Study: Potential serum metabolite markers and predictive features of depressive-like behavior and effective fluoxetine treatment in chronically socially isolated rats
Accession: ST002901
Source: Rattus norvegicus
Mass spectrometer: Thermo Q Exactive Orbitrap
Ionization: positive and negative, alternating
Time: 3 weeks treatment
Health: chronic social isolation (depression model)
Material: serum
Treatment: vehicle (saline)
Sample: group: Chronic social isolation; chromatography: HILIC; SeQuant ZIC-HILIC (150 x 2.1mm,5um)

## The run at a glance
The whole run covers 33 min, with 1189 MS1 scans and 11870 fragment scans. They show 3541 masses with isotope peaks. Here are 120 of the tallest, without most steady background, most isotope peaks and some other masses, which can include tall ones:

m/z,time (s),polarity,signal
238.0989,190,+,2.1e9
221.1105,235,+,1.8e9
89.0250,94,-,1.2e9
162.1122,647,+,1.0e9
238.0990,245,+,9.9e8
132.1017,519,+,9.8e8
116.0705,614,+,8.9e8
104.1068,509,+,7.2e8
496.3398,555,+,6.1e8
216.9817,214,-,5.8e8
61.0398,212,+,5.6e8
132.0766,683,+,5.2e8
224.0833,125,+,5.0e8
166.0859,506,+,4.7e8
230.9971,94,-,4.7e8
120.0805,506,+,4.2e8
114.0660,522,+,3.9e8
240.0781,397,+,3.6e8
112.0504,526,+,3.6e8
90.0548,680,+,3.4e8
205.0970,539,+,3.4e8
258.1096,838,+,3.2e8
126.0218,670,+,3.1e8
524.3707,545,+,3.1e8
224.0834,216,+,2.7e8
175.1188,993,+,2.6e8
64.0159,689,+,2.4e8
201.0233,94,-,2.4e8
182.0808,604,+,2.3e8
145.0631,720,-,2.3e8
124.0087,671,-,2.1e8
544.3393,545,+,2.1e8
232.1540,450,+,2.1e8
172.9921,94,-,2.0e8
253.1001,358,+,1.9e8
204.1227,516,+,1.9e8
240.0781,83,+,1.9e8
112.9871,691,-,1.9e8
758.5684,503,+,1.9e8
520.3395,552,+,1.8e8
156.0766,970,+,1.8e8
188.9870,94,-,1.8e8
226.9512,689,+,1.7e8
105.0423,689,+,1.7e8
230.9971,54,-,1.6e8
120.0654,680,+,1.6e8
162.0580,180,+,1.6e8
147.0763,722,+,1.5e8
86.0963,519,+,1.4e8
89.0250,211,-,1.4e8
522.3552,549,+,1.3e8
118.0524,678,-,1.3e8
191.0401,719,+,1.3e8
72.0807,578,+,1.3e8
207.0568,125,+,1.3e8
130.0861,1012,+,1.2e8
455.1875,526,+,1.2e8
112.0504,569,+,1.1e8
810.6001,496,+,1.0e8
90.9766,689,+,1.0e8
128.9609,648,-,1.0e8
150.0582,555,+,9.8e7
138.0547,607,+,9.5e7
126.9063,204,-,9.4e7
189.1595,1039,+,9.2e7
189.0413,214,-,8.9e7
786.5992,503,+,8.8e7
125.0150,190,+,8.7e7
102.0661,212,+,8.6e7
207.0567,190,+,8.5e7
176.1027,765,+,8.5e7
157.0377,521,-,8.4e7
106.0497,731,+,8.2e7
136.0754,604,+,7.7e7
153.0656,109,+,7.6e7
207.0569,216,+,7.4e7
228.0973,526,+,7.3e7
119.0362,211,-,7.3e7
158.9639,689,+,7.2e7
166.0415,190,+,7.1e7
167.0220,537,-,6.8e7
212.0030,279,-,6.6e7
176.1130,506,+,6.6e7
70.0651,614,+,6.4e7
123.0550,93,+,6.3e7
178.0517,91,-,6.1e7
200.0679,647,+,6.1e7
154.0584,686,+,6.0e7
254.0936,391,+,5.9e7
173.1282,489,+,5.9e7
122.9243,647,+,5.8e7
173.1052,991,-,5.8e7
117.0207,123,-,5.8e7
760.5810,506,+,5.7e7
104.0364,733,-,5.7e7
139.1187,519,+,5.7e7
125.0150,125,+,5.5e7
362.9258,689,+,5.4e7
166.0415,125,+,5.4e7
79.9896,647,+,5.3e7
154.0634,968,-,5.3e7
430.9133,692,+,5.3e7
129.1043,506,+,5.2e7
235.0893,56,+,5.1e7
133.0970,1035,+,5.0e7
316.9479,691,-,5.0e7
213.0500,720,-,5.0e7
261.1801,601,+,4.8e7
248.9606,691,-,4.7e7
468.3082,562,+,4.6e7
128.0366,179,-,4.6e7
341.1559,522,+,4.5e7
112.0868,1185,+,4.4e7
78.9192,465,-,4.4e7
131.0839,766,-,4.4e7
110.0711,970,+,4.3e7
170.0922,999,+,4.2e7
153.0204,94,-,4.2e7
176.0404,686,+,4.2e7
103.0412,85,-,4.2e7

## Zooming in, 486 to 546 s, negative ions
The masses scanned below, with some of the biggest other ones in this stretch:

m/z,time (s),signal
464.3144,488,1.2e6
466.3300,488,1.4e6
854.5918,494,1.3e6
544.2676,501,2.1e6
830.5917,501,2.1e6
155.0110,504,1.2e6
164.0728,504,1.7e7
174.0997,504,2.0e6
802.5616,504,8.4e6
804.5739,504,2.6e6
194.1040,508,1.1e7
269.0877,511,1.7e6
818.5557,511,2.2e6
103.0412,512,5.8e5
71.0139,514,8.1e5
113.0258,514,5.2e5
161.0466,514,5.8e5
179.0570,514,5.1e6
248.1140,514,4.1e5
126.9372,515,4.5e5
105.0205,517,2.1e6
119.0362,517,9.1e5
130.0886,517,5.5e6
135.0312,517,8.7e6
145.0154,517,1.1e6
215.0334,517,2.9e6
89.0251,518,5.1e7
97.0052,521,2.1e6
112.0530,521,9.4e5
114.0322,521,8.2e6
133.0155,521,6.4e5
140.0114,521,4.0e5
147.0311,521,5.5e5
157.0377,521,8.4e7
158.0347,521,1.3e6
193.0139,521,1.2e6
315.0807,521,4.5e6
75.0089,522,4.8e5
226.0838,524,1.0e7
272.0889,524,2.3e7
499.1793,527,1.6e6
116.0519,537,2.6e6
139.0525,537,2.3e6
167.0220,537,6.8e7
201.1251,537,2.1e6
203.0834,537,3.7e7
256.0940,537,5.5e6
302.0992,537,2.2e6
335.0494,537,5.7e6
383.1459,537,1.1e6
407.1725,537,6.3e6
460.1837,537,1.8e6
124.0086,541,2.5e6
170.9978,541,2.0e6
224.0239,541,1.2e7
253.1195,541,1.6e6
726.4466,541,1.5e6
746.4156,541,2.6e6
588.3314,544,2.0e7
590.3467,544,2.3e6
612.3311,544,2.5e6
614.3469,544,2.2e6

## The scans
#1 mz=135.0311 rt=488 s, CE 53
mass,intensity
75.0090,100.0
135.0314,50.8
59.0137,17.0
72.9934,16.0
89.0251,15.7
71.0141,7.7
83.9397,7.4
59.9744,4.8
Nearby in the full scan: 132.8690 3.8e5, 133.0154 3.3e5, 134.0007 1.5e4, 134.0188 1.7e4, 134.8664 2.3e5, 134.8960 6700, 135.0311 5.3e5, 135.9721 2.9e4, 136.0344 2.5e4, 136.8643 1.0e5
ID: Ion formula probably C5H3N4O-. This scan alone may not settle the call.

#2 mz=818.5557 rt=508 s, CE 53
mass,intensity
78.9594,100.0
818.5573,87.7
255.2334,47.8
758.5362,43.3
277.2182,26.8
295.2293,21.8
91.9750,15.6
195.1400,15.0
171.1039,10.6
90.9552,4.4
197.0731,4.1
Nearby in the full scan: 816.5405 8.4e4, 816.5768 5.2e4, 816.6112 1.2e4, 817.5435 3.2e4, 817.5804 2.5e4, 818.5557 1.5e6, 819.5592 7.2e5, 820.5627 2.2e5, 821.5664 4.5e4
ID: Tentatively the lipid PC 34:2;O (C42H80NO9P, [M+HCOO]-).
Assigned peaks:
  818.5573 = C43H81NO11P- precursor
  758.5362 = C41H77NO9P- (loss of C2H4O2)
  295.2293 = C18H31O3-
  277.2182 = C18H29O2-
  255.2334 = C16H31O2-
  195.1400 = C12H19O2-
  171.1039 = C9H15O3-
  78.9594 = O3P-

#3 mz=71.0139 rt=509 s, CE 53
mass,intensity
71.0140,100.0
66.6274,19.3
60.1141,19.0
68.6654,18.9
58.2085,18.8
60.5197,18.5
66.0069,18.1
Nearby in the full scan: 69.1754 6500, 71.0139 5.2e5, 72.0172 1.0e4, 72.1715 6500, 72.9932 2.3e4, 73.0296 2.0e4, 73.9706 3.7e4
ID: Ion formula probably C3H3O2-. May be an in-source fragment. Some main peaks are unassigned, so the spectrum may be mixed.

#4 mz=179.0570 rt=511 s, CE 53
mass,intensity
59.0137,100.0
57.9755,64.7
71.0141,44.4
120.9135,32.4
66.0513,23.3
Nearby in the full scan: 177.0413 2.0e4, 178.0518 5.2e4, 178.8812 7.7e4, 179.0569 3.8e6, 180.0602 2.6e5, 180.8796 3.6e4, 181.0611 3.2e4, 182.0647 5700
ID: Ion formula probably C7H7N4O2-.
Assigned peaks:
  71.0141 = C3H3O2- (loss of C4H4N4)
  59.0137 = C2H3O2- (loss of C5H4N4)

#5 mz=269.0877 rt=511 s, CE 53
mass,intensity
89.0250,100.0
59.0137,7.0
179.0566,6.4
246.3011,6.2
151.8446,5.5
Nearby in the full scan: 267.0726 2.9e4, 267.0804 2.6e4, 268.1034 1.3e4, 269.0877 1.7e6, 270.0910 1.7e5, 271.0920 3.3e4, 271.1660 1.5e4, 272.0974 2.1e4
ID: The ion is C9H17O9-.
Assigned peaks:
  179.0566 = C6H11O6- (loss of C3H6O3)
  89.0250 = C3H5O3- (loss of C6H12O6)
  59.0137 = C2H3O2-

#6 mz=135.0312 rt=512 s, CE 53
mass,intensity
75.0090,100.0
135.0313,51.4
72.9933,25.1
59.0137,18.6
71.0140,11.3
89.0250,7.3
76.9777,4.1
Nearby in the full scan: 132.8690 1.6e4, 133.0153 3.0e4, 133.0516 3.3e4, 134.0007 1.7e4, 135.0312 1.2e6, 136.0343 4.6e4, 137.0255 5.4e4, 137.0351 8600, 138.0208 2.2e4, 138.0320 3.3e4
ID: Unknown.

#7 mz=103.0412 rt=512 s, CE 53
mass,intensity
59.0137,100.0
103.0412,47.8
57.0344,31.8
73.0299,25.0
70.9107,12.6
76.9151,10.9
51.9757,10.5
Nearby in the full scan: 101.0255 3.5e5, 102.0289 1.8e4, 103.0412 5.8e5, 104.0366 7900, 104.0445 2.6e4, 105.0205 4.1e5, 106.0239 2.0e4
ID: Neutral losses: CH2O to 73.0299.

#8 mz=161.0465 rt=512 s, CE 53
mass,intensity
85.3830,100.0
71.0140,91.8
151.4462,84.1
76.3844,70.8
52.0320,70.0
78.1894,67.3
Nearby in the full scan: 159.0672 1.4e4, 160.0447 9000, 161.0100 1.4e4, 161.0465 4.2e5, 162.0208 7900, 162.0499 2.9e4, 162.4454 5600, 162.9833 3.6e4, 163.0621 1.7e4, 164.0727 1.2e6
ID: Ion formula probably C7H5N4O-. This ion alone may not settle the call. Some main peaks are unassigned, so the spectrum may be mixed.

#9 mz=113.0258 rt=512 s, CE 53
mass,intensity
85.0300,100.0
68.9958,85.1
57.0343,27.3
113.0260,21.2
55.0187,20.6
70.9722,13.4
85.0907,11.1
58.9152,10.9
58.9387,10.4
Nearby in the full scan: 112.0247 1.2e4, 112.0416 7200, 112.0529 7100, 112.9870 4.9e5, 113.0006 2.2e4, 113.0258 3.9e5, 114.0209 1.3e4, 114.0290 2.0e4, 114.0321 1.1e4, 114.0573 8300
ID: No annotation. The spectrum may be mixed.

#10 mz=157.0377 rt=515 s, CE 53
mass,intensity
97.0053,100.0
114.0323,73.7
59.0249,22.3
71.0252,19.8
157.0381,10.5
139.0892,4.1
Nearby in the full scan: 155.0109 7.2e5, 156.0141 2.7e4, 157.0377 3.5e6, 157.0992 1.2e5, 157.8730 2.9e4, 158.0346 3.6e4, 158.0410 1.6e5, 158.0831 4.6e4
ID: The ion is C4H5N4O3-.
Assigned peaks:
  157.0381 = C4H5N4O3- precursor
  97.0053 = C3HN2O2- (loss of CH4N2O)
  71.0252 = C2H3N2O- (loss of C2H2N2O2)

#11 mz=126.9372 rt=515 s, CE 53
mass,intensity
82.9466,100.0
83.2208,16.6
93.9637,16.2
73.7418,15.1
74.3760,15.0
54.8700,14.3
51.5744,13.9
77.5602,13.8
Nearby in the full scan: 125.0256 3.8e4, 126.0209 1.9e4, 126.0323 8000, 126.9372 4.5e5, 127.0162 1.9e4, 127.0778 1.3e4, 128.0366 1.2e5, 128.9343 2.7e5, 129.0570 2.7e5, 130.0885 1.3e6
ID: Reads as inorganic or metal-containing ion. This scan alone may not settle the call.

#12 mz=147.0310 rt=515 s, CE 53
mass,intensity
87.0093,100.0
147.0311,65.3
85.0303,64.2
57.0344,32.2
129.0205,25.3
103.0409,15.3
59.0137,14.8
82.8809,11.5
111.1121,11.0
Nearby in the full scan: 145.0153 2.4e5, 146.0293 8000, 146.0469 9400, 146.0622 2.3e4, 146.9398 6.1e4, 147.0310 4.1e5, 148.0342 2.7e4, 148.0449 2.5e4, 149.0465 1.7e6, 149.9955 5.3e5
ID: The ion is C5H7O5-.
Assigned peaks:
  147.0311 = C5H7O5- precursor
  129.0205 = C5H5O4- (loss of H2O)
  103.0409 = C4H7O3- (loss of CO2)
  87.0093 = C3H3O3- (loss of C2H4O2)
  85.0303 = C4H5O2- (loss of CH2O3)
  59.0137 = C2H3O2- (loss of C3H4O3)
  57.0344 = C3H5O- (loss of C2H2O4)

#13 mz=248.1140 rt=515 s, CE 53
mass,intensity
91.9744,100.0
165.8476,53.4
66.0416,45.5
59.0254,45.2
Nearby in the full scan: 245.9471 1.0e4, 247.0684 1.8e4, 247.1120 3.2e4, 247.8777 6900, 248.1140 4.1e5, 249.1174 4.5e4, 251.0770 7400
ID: Ion formula probably C10H18NO6-. Some main peaks are unassigned, so the spectrum may be mixed.

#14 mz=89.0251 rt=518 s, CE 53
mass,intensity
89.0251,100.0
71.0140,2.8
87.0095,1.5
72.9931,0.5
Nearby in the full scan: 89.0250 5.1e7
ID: Ion C3H5O3-, likely [M-H]- of C3H6O3; structure open.
Ranked candidates for C3H6O3 [M-H]-:
  12% Lactic acid, CC(O)C(=O)O
  8% 1,1-dihydroxypropan-2-one, CC(=O)C(O)O
  6% Dihydroxyacetone, O=C(CO)CO
  5% prop-2-ene-1,1,2-triol, C=C(O)C(O)O
  4% 3,3-dihydroxypropanal, O=CCC(O)O
  65% none of these
Assigned peaks:
  89.0251 = C3H5O3- precursor
  72.9931 = C2HO3- (loss of CH4)
  71.0140 = C3H3O2- (loss of H2O)

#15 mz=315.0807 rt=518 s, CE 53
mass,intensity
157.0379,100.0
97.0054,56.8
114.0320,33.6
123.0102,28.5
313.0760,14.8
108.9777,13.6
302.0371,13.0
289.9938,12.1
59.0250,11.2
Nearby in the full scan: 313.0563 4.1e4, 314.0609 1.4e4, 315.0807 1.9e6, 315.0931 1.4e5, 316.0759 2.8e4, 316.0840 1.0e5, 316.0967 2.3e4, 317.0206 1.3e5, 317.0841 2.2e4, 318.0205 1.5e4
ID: The ion is C8H11N8O6-.
Assigned peaks:
  157.0379 = C4H5N4O3- (loss of C4H6N4O3)
  114.0320 = C3H4N3O2-
  97.0054 = C3HN2O2-

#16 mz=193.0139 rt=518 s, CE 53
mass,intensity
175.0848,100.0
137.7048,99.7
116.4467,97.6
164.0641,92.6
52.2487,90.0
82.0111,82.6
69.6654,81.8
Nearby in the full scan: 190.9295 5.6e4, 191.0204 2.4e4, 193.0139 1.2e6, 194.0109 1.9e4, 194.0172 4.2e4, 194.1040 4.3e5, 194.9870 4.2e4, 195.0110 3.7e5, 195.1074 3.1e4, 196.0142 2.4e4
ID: Ion formula probably C4H6ClN4O3-. This ion alone may not settle the call. Some main peaks are unassigned, so the spectrum may be mixed.

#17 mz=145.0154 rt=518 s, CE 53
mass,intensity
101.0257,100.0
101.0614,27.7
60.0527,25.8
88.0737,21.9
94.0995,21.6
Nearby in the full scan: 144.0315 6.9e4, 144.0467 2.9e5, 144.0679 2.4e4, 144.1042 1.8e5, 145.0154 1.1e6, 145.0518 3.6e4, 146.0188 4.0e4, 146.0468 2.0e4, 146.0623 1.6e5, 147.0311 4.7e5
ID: Neutral losses: CO2 to 101.0257.

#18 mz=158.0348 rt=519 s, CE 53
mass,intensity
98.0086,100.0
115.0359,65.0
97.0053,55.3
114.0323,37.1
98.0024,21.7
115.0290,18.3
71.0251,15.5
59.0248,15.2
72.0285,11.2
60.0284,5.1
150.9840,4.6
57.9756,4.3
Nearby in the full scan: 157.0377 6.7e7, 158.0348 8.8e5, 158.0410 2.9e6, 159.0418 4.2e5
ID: No annotation. The spectrum may be mixed.

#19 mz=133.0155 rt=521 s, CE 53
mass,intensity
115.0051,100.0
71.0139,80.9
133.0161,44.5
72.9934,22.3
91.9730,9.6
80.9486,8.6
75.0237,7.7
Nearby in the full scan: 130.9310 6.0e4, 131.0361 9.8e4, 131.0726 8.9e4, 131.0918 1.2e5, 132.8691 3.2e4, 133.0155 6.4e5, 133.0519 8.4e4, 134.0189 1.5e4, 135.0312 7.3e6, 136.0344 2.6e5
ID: Neutral losses: H2O to 115.0051.

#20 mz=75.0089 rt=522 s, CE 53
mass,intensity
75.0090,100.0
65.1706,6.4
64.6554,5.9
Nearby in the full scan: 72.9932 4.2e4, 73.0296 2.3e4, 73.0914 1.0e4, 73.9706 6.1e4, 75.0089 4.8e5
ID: The ion is C2H3O3-. This scan alone may not settle the call.

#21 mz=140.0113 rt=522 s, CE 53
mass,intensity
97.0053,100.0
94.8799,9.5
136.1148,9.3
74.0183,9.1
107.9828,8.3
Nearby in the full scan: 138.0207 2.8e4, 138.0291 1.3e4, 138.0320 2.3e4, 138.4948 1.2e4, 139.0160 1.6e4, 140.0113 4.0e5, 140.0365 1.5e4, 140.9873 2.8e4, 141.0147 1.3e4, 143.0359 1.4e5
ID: Ion formula probably C2H7NO4P-.

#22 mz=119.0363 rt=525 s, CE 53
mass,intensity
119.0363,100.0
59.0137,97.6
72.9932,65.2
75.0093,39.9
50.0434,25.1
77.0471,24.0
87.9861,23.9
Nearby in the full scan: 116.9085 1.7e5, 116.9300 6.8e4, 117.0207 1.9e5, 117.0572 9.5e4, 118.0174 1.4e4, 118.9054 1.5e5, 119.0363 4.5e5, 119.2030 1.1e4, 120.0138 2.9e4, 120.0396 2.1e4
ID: Possibly a dimer of the ion at 59.0137.

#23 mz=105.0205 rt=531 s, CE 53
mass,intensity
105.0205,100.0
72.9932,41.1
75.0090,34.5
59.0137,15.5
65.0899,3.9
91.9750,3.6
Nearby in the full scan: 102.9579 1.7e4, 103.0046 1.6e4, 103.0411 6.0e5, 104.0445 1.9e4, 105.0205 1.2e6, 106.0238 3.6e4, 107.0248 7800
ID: No annotation.

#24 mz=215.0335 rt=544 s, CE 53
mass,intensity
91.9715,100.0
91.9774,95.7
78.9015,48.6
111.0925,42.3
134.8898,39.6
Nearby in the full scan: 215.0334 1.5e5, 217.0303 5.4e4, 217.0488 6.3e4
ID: Reads as inorganic or metal-containing ion.

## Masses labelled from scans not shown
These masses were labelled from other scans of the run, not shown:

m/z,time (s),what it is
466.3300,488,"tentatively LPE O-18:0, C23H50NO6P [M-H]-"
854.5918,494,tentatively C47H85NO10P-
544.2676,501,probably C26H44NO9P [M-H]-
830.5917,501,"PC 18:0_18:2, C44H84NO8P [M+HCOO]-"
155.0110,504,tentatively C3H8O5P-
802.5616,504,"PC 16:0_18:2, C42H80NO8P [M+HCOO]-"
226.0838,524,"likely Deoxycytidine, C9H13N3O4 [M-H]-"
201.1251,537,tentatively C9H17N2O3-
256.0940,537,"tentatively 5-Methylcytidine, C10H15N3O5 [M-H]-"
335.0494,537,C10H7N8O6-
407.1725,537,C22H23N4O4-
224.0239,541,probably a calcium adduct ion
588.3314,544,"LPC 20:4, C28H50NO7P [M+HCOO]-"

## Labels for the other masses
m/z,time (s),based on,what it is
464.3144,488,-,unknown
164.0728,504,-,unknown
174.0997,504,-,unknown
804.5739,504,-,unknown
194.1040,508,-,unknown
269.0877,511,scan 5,C9H17O9-
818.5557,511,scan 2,"tentatively PC 34:2;O, C42H80NO9P [M+HCOO]-"
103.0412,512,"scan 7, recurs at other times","unknown (perhaps background, or a peak's tail)"
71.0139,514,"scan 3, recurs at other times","tentatively C3H3O2- (the spectrum may be mixed) (perhaps background, or a peak's tail)"
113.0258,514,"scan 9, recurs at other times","unknown (perhaps background, or a peak's tail)"
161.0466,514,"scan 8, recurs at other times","tentatively C7H5N4O- (the spectrum may be mixed) (perhaps background, or a peak's tail)"
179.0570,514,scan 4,tentatively C7H7N4O2-
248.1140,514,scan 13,tentatively C10H18NO6- (the spectrum may be mixed)
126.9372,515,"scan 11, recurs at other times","probably an inorganic or metal-containing ion (perhaps background, or a peak's tail)"
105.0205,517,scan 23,unknown
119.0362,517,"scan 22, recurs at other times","unknown (perhaps background, or a peak's tail)"
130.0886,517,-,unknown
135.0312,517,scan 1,tentatively C5H3N4O-
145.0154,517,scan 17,unknown
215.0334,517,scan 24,probably an inorganic or metal-containing ion
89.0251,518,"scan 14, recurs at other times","probably C3H6O3 [M-H]- (perhaps background, or a peak's tail)"
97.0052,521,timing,probably an in-source fragment of the molecule that gives 315.0807 (C8H11N8O6-)
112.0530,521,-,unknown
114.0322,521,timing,probably an in-source fragment of the molecule that gives 315.0807 (C8H11N8O6-)
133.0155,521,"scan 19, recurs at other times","unknown (perhaps background, or a peak's tail)"
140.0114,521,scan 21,tentatively C2H7NO4P-
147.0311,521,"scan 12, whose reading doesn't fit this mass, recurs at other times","unknown (perhaps background, or a peak's tail)"
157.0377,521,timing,probably [M-H]- of the molecule that gives 193.0139 (tentatively C4H6N4O3)
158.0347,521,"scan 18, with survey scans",probably an isotope peak of 157.0377
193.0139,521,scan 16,"tentatively C4H6ClN4O3- (the spectrum may be mixed), which with 157.0377 and 315.0807 fits [M+Cl]- of C4H6N4O3"
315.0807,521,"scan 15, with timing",probably [2M-H]- of the molecule that gives 193.0139 (tentatively C4H6N4O3)
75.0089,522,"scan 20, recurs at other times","probably C2H3O3- (perhaps background, or a peak's tail)"
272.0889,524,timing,probably [M+HCOO]- of the molecule that gives 226.0838 (likely Deoxycytidine)
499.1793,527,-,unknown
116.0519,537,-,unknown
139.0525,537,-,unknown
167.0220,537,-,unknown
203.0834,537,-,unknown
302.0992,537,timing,probably [M+HCOO]- of the molecule that gives 256.0940 (tentatively 5-Methylcytidine)
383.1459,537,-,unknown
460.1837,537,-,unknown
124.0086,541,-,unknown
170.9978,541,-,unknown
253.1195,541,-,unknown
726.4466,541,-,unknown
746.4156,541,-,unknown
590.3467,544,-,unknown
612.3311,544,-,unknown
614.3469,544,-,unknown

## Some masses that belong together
- At 521 s, 3 masses probably come from one molecule, C4H6N4O3: 193.0139 [M+Cl]-, 157.0377 [M-H]- and 315.0807 [2M-H]-.
- At 524 s, 2 masses probably come from one molecule, likely Deoxycytidine (C9H13N3O4): 226.0838 [M-H]- and 272.0889 [M+HCOO]-.
- At 537 s, 2 masses probably come from one molecule, tentatively 5-Methylcytidine (C10H15N3O5): 256.0940 [M-H]- and 302.0992 [M+HCOO]-.